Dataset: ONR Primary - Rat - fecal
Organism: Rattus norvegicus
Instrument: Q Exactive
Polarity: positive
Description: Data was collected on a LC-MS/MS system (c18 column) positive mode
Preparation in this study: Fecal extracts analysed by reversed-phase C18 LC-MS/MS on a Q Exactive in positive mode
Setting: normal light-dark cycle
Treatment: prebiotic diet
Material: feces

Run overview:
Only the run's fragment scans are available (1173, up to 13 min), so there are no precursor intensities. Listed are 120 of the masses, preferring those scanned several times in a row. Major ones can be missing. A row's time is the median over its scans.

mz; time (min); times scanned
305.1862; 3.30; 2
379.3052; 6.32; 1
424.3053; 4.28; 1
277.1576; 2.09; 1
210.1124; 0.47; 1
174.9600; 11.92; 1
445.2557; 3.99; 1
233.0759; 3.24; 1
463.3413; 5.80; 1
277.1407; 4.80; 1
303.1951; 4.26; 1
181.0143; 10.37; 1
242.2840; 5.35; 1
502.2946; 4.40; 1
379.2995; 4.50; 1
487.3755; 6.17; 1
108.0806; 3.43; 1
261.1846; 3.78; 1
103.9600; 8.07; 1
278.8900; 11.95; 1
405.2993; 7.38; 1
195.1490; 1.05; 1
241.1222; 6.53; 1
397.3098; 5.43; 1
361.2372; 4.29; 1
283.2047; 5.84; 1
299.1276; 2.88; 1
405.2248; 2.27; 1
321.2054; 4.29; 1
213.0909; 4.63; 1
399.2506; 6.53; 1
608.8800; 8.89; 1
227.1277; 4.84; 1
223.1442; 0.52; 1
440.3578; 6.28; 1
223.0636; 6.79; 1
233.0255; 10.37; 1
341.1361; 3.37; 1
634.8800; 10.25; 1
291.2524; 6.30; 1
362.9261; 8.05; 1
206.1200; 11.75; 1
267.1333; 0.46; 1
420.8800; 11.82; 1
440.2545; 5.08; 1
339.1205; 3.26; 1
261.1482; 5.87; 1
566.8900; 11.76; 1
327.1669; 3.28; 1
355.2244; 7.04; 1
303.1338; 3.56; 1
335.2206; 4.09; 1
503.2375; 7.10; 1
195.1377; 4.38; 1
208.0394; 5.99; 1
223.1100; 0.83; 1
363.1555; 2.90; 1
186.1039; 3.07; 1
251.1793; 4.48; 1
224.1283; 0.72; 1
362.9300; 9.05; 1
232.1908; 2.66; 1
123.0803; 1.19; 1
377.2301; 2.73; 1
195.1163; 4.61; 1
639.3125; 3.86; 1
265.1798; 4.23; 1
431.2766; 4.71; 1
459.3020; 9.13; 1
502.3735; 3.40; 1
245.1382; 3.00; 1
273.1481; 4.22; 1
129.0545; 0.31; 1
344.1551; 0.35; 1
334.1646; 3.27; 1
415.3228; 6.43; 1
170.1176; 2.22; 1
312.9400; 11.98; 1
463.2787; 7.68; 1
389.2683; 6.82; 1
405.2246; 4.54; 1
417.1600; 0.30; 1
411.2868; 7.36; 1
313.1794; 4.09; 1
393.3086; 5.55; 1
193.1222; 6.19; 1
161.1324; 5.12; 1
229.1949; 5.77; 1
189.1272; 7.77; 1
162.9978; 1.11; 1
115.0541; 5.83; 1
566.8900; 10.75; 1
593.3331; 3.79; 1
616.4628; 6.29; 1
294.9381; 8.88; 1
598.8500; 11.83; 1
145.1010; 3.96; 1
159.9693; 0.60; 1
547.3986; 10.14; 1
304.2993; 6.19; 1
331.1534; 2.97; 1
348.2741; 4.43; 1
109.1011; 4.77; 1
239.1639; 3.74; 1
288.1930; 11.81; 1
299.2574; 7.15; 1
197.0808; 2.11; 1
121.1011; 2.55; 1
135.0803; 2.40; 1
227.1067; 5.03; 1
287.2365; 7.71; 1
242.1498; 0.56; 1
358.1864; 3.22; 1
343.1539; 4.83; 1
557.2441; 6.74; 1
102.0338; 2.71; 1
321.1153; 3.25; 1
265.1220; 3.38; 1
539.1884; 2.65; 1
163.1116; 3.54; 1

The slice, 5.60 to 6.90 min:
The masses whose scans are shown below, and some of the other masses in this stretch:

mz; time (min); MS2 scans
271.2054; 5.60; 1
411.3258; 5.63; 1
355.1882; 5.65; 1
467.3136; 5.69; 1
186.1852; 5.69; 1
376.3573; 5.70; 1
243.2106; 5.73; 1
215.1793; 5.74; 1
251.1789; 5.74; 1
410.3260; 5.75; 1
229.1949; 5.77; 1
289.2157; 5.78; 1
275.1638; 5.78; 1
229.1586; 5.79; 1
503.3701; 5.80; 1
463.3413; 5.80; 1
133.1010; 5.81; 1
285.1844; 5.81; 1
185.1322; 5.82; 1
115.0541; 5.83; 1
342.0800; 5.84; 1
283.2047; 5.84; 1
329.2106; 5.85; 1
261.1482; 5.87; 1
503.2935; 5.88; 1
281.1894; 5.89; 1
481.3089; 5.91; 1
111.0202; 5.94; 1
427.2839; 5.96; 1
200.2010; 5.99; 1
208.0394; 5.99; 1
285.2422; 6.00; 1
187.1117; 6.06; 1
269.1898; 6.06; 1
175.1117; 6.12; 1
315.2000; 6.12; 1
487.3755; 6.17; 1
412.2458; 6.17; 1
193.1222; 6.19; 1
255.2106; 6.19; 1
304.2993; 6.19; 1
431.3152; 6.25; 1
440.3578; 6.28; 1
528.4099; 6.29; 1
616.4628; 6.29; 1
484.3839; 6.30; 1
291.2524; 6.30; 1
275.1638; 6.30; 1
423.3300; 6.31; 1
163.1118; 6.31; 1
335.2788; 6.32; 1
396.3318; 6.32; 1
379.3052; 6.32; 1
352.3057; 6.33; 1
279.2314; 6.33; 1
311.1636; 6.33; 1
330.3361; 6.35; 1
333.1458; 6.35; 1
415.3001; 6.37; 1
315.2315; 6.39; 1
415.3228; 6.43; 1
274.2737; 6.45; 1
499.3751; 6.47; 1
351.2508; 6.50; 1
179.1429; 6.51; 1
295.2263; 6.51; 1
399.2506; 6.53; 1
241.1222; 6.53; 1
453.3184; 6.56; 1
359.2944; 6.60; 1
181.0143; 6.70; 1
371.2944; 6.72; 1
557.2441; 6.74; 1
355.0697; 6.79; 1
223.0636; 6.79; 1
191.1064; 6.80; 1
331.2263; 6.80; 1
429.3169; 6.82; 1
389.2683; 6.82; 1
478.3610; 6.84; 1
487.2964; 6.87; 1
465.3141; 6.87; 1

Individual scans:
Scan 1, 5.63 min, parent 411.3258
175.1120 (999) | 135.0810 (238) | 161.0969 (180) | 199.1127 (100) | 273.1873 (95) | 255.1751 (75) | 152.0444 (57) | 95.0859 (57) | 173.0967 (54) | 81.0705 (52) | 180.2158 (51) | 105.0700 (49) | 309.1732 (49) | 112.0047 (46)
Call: Ion formula C28H43O2+; adduct and structure open. Estimated probability 1.00.

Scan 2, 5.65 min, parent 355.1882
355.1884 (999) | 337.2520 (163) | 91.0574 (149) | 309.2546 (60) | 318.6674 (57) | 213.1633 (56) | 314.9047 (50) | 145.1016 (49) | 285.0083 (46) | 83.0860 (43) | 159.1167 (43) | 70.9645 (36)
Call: Low-mass fragments fit 159.1167 C12H15+, 145.1016 C11H13+, 83.0860 C6H11+.

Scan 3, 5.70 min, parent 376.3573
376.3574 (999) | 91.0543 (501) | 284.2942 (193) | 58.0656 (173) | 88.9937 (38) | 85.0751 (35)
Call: Peaks explained: 284.2942 C18H38NO+, 91.0543 C7H7+, 58.0656 C3H8N+. C25H46NO+; most likely C25H46NO as [M]+. No structure assigned. Estimated probability 0.97. Likely class: Benzene and substituted derivatives.
Chance of each structure for C25H46NO [M]+:
C[N+](C)(CCCCCCCCCCCCCCCCO)Cc1ccccc1 (in silico): 18%
other: 82%

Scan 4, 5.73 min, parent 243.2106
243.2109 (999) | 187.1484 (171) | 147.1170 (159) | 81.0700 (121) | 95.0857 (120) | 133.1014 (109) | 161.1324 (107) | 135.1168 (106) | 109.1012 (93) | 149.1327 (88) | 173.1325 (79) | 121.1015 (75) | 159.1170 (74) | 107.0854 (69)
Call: Peaks explained: 187.1484 C14H19+, 161.1324 C12H17+, 147.1170 C11H15+, 133.1014 C10H13+, 95.0857 C7H11+, 81.0700 C6H9+. Ion formula C18H27+; adduct and structure open. Estimated probability 1.00.

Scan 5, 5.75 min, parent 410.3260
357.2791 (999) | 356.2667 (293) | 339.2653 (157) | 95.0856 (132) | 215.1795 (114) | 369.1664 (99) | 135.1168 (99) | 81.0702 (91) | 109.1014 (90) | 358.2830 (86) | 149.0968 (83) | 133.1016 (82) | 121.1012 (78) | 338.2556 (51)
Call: C24H40O4, [M+NH4]+: Deoxycholic acid or an isomer (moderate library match). CC(CCC(=O)O)C1CCC2C3CCC4CC(O)CCC4(C)C3CC(O)C12C Could also be ChenoDeoxyCholic acid (CC(CCC(=O)O)C1CCC2C3C(O)CC4CC(O)CCC4(C)C3CCC12C).

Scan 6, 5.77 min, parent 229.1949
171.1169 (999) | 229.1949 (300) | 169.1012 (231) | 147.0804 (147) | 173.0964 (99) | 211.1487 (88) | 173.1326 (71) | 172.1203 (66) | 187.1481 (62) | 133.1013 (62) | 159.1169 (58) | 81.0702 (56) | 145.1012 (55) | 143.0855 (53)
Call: Fragment formulas: 187.1481 C14H19+, 173.1326 C13H17+, 171.1169 C13H15+, 133.1013 C10H13+. Ion formula C17H25+; adduct and structure open. Estimated probability 0.97.

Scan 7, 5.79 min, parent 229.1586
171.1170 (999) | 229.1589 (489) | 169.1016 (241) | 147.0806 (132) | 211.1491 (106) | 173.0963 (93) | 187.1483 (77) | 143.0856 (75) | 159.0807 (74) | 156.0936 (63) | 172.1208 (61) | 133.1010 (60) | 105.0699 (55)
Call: Ion formula C16H21O+; adduct and structure open. Possibly formed in the source. Estimated probability 1.00.

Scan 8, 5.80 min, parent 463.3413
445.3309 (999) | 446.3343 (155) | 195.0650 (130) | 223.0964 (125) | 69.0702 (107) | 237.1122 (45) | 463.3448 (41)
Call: Peaks explained: 445.3309 C28H45O4+, 223.0964 C12H15O4+, 195.0650 C10H11O4+, 69.0702 C5H9+. Best ion formula, uncertain: C28H47O5+. Estimated probability 0.66.

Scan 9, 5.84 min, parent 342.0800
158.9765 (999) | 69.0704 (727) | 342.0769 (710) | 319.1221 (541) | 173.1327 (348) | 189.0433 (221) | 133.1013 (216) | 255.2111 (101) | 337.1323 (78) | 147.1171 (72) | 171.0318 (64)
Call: Low-mass fragments fit 133.1013 C10H13+, 69.0704 C5H9+.

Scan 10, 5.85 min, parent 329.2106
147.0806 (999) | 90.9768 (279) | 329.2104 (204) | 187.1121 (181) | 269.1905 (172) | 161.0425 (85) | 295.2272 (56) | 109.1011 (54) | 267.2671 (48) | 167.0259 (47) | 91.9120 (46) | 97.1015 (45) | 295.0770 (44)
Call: Mass differences fit C2H4O2 to 269.1905. C21H29O3+; most likely C21H28O3 as [M+H]+. No structure assigned. Estimated probability 0.77.
Chance of each structure for C21H28O3 [M+H]+:
methyl 7-oxodehydroabietate, COC(=O)C1(C)CCCC2(C)c3ccc(C(C)C)cc3C(=O)CC12: 34%
C=C(C)c1cc(O)cc2c1CCC1C(C)(C(=O)OC)CCCC21C: 8%
other: 58%

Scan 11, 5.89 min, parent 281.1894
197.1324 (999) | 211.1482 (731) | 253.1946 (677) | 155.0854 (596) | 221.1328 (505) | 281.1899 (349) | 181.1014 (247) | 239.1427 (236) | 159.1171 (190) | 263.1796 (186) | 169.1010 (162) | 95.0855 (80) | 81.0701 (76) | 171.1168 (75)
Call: Ion formula C20H25O+; adduct and structure open. Estimated probability 1.00. Likely class: Prenol lipids.

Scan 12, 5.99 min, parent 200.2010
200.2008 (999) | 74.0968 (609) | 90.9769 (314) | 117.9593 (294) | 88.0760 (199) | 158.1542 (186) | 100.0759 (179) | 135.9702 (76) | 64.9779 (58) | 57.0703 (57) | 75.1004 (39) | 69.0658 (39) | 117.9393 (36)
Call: C12H26NO+; most likely C12H25NO as [M+H]+. No structure assigned. Estimated probability 0.96.
Chance of each structure for C12H25NO [M+H]+:
N,N-diethyloctanamide, CCCCCCCC(=O)N(CC)CC: 34%
N-methyl-N-propyloctanamide, CCCCCCCC(=O)N(C)CCC: 8%
Dodecanamide, CCCCCCCCCCCC(N)=O: 3%
other: 55%

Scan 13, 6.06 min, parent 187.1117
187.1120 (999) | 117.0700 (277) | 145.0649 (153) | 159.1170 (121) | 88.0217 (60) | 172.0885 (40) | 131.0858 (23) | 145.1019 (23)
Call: Fragments: 159.1170 C12H15+, 145.1019 C11H13+, 145.0649 C10H9O+, 131.0858 C10H11+, 117.0700 C9H9+. Ion formula C13H15O+; adduct and structure open. Estimated probability 1.00.

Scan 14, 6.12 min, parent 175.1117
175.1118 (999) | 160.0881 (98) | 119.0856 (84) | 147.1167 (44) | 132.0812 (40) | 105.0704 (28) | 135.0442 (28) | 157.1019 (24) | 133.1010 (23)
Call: Ion formula C12H15O+; adduct and structure open. Estimated probability 0.99.

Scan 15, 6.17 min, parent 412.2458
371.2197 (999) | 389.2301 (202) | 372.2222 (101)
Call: Best ion formula, uncertain: C23H35NNaO4+. Another ion of the same compound would help confirm this. Estimated probability 0.54.

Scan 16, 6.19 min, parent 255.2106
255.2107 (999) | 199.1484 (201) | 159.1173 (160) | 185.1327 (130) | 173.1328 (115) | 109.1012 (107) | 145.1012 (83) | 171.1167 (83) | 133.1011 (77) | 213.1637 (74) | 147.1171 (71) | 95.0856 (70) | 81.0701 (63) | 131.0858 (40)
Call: Ion formula C19H27+; adduct and structure open. Estimated probability 1.00.

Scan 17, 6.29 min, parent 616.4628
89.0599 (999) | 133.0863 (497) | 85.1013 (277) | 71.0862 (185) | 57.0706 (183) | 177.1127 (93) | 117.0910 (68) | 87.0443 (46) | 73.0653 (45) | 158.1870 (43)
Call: Peaks explained: 133.0863 C6H13O3+, 89.0599 C4H9O2+. C30H66NO11+; most likely C30H62O11 as [M+NH4]+. No structure assigned. Estimated probability 0.98. Likely class: Organooxygen compounds.
Chance of each structure for C30H62O11 [M+NH4]+:
CCCCCCCCCCOCCOCCOCCOCCOCCOCCOCCOCCOCCOCCO: 46%
other: 54%

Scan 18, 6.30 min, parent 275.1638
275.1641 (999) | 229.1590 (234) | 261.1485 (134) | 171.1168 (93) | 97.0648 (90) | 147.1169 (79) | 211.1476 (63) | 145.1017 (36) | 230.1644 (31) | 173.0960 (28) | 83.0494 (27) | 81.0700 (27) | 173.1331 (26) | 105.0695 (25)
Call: Ion formula C17H23O3+; adduct and structure open. Estimated probability 0.99.

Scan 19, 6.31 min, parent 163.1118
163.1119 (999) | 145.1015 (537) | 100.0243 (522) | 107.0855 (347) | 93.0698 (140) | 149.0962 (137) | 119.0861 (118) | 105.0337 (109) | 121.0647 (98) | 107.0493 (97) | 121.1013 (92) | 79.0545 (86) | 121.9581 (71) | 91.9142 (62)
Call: Assigned ions: 145.1015 C11H13+, 107.0855 C8H11+, 93.0698 C7H9+. Ion formula C11H15O+; adduct and structure open. Estimated probability 0.99.
Chance of each structure:
Dihydroactinidiolide, CC1(C)CCCC2(C)OC(=O)C=C12 as [M+H-H2O]+: 7%
CC1=CC2=CC(=O)CCC2CC1 as [M+H]+: 4%
other: 89%

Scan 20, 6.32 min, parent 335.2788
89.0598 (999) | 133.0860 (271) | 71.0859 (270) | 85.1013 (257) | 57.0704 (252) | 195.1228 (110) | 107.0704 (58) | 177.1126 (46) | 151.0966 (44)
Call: Ion formula C18H39O5+; adduct and structure open. Estimated probability 1.00.

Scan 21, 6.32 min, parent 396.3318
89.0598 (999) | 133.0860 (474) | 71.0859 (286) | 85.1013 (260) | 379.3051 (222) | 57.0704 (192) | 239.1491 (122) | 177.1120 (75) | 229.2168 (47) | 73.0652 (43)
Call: Mass differences fit NH3 to 379.3051. Fragments: 133.0860 C6H13O3+, 89.0598 C4H9O2+, 85.1013 C6H13+, 71.0859 C5H11+. Tentatively 2-[2-[2-[2-(2-decoxyethoxy)ethoxy]ethoxy]ethoxy]ethanol, CCCCCCCCCCOCCOCCOCCOCCOCCO or a related isomer (C20H42O6, [M+NH4]+). Estimated probability 0.53.

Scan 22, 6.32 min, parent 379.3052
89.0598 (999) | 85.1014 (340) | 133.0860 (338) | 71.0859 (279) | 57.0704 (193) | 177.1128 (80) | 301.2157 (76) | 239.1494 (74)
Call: Comes out with scan 21, and the two masses fit one molecule, C20H42O6, as [M+NH4]+ there and [M+H]+ here. The ion is then C20H43O6+.

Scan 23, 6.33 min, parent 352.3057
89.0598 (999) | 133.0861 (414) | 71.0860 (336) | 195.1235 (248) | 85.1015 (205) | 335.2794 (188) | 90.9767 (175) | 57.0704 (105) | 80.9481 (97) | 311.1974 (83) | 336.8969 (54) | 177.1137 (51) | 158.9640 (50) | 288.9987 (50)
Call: Mass differences fit NH3 to 335.2794. Tentatively 2-[2-[2-(2-decoxyethoxy)ethoxy]ethoxy]ethanol, CCCCCCCCCCOCCOCCOCCOCCO or a related isomer (C18H38O5, [M+NH4]+). Estimated probability 0.62.

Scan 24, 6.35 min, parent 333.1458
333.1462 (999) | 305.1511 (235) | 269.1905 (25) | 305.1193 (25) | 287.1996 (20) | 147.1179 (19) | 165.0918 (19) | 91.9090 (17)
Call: Ion formula C20H22NaO3+; adduct and structure open. Another ion of the same compound would help confirm this. Estimated probability 0.95.

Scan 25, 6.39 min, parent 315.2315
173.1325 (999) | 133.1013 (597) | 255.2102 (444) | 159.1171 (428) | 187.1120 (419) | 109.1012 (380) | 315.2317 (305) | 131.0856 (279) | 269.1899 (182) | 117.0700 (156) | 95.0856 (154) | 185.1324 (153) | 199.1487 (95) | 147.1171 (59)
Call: Mass differences fit C2H6O to 269.1899, C2H4O2 to 255.2102. Assigned product ions: 255.2102 C19H27+, 173.1325 C13H17+, 133.1013 C10H13+. Tentatively Methyl dehydroabietate, COC(=O)C1(C)CCCC2(C)c3ccc(C(C)C)cc3CCC12 or a related isomer (C21H30O2, [M+H]+). Estimated probability 0.50. Likely class: Prenol lipids.
Chance of each structure for C21H30O2 [M+H]+:
Methyl dehydroabietate, COC(=O)C1(C)CCCC2(C)c3ccc(C(C)C)cc3CCC12: 23%
Cc1cc2c(cc1C(C)C)CCC1C(C)(C(=O)O)CCCC21C: 3%
other: 74%

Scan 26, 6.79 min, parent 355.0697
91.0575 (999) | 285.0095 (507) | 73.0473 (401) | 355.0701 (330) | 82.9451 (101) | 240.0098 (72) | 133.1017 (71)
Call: Likely siloxane background ion. Estimated probability 0.95.

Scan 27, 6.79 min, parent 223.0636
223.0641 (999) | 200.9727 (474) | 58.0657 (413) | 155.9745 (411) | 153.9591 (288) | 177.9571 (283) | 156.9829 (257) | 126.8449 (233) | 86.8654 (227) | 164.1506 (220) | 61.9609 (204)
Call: Likely inorganic or metal-containing ion. This scan alone may not settle the call. Estimated probability 0.78.

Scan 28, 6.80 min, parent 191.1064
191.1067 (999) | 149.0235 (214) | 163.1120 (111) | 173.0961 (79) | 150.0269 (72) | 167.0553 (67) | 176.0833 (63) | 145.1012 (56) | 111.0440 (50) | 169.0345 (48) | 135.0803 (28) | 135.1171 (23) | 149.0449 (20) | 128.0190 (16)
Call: Mass differences fit H2O to 173.0961, CO to 163.1120, CH2O2 to 145.1012. Best ion formula, uncertain: C12H15O2+. This scan alone may not settle the call. Estimated probability 0.80.

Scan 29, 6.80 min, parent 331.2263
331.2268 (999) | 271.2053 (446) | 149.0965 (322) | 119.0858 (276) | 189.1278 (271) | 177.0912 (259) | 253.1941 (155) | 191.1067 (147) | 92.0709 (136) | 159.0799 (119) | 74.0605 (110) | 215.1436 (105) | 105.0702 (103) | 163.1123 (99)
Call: Mass differences fit C2H4O2 to 271.2053. Assigned product ions: 271.2053 C19H27O+, 189.1278 C13H17O+, 149.0965 C10H13O+, 119.0858 C9H11+. C21H31O3+; most likely C21H30O3 as [M+H]+. No structure assigned. Estimated probability 0.72.
Chance of each structure for C21H30O3 [M+H]+:
Totarol-19-Carboxylic Acid, Methyl Ester, COC(=O)C1(C)CCCC2(C)c3ccc(O)c(C(C)C)c3CCC12: 8%
COC(=O)C1(C)CCCC2(C)c3cc(O)cc(C(C)C)c3CCC12: 6%
C=C1C(=O)C23CCC1CC2C1(C)CCCC(C)(C(=O)OC)C1CC3: 6%
Methyl 15-hydroxydehydroabietate, COC(=O)C1(C)CCCC2(C)c3ccc(C(C)(C)O)cc3CCC12: 4%
other: 76%

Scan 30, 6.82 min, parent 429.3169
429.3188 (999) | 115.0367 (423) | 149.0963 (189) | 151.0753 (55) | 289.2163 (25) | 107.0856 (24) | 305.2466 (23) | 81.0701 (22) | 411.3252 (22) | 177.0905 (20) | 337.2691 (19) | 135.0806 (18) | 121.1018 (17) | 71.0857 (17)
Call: Best ion formula, uncertain: C22H46NaO6+. This scan alone may not settle the call. Estimated probability 0.89.

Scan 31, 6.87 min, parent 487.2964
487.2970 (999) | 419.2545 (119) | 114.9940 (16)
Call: Best ion formula, uncertain: C26H44N2NaO3S+. Another ion of the same compound would help confirm this.

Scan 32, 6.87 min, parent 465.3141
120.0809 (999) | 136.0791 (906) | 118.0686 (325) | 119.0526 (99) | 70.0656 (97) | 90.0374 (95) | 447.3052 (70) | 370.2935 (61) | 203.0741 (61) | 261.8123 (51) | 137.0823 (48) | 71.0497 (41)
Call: C26H45N2O3S+; most likely C26H44N2O3S as [M+H]+. No structure assigned. Estimated probability 0.80.
Chance of each structure for C26H44N2O3S [M+H]+:
CCCCCCCCCCCC(=O)NC(Cc1ccccc1)C(=O)NC(CO)CCSC (in silico): 17%
other: 83%

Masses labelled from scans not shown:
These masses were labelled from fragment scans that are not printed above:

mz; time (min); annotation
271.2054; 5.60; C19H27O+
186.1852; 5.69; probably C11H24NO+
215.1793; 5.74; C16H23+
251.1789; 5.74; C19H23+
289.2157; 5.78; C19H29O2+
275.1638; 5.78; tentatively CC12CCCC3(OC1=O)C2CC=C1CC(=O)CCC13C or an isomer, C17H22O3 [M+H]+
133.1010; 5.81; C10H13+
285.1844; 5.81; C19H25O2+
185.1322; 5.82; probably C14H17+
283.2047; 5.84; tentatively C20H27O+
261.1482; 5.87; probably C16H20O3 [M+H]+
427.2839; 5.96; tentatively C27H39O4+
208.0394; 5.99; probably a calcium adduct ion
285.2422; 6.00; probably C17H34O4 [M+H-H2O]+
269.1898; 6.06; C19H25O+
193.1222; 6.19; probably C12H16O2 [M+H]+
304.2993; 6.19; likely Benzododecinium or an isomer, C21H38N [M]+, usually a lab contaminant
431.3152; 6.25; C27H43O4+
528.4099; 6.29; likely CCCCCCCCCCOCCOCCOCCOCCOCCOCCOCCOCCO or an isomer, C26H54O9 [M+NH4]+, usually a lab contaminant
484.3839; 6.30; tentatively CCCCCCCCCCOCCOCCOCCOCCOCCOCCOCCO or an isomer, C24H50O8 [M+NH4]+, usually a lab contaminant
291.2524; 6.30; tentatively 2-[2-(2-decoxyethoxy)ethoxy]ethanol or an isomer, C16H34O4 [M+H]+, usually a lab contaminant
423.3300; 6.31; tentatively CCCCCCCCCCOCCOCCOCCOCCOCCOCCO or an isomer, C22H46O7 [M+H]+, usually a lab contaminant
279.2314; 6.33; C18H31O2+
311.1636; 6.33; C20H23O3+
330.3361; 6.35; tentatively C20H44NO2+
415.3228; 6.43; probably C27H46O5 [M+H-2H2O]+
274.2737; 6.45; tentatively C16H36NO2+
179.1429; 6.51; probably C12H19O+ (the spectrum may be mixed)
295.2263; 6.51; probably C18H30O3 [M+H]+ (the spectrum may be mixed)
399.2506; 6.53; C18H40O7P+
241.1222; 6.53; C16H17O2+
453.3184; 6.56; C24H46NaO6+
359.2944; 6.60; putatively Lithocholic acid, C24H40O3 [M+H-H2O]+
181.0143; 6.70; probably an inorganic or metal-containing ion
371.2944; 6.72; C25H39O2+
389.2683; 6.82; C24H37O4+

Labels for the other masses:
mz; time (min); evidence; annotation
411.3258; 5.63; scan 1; C28H43O2+
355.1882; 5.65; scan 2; no label
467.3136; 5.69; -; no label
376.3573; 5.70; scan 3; probably C25H46NO [M]+
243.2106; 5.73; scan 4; C18H27+
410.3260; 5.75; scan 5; tentatively Deoxycholic acid or an isomer, C24H40O4 [M+NH4]+
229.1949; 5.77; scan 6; C17H25+
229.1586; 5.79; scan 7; C16H21O+
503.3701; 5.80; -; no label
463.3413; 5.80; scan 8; tentatively C28H47O5+
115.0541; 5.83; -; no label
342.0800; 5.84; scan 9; no label
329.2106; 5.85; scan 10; probably C21H28O3 [M+H]+
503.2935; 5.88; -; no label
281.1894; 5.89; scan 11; C20H25O+
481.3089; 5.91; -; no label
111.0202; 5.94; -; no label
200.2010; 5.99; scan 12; probably C12H25NO [M+H]+
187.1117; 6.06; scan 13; C13H15O+
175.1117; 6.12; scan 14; C12H15O+
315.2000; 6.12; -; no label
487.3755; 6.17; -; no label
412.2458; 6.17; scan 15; tentatively C23H35NNaO4+
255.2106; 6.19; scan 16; C19H27+
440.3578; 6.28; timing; probably [M+NH4]+ of the molecule that gives 423.3300 (tentatively CCCCCCCCCCOCCOCCOCCOCCOCCOCCO or an isomer), usually a lab contaminant
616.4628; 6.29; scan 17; probably C30H62O11 [M+NH4]+, in a PEG-type series, so probably a contaminant
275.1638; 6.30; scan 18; C17H23O3+
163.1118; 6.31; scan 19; C11H15O+
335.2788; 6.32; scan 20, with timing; probably [M+H]+ of the molecule that gives 352.3057 (C18H38O5), usually a lab contaminant
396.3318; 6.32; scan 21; tentatively 2-[2-[2-[2-(2-decoxyethoxy)ethoxy]ethoxy]ethoxy]ethanol or an isomer, C20H42O6 [M+NH4]+, usually a lab contaminant
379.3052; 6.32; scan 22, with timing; probably [M+H]+ of the molecule that gives 396.3318 (C20H42O6), usually a lab contaminant
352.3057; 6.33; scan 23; tentatively 2-[2-[2-(2-decoxyethoxy)ethoxy]ethoxy]ethanol or an isomer, C18H38O5 [M+NH4]+, usually a lab contaminant
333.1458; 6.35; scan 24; probably C20H22NaO3+
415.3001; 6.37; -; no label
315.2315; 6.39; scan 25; tentatively Methyl dehydroabietate or an isomer, C21H30O2 [M+H]+
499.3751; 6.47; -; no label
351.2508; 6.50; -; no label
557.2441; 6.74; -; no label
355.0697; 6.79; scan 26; probably a siloxane background ion
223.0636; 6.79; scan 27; probably an inorganic or metal-containing ion
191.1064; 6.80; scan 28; tentatively C12H15O2+
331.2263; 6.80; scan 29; probably C21H30O3 [M+H]+
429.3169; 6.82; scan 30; tentatively C22H46NaO6+
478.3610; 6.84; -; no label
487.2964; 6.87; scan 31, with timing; probably [M+Na]+ of the molecule that gives 465.3141 (C26H44N2O3S)
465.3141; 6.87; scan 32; probably C26H44N2O3S [M+H]+

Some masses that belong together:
- At 6.31 min, 2 masses probably come from one molecule, tentatively CCCCCCCCCCOCCOCCOCCOCCOCCOCCO or an isomer (C22H46O7), usually a lab contaminant: 423.3300 [M+H]+ and 440.3578 [M+NH4]+.
- At 6.32 min, 2 masses probably come from one molecule, tentatively 2-[2-[2-[2-(2-decoxyethoxy)ethoxy]ethoxy]ethoxy]ethanol or an isomer (C20H42O6), usually a lab contaminant: 396.3318 [M+NH4]+ and 379.3052 [M+H]+.
- At 6.33 min, 2 masses probably come from one molecule, tentatively 2-[2-[2-(2-decoxyethoxy)ethoxy]ethoxy]ethanol or an isomer (C18H38O5), usually a lab contaminant: 352.3057 [M+NH4]+ and 335.2788 [M+H]+.
- At 6.87 min, 2 masses probably come from one molecule, C26H44N2O3S: 465.3141 [M+H]+ and 487.2964 [M+Na]+.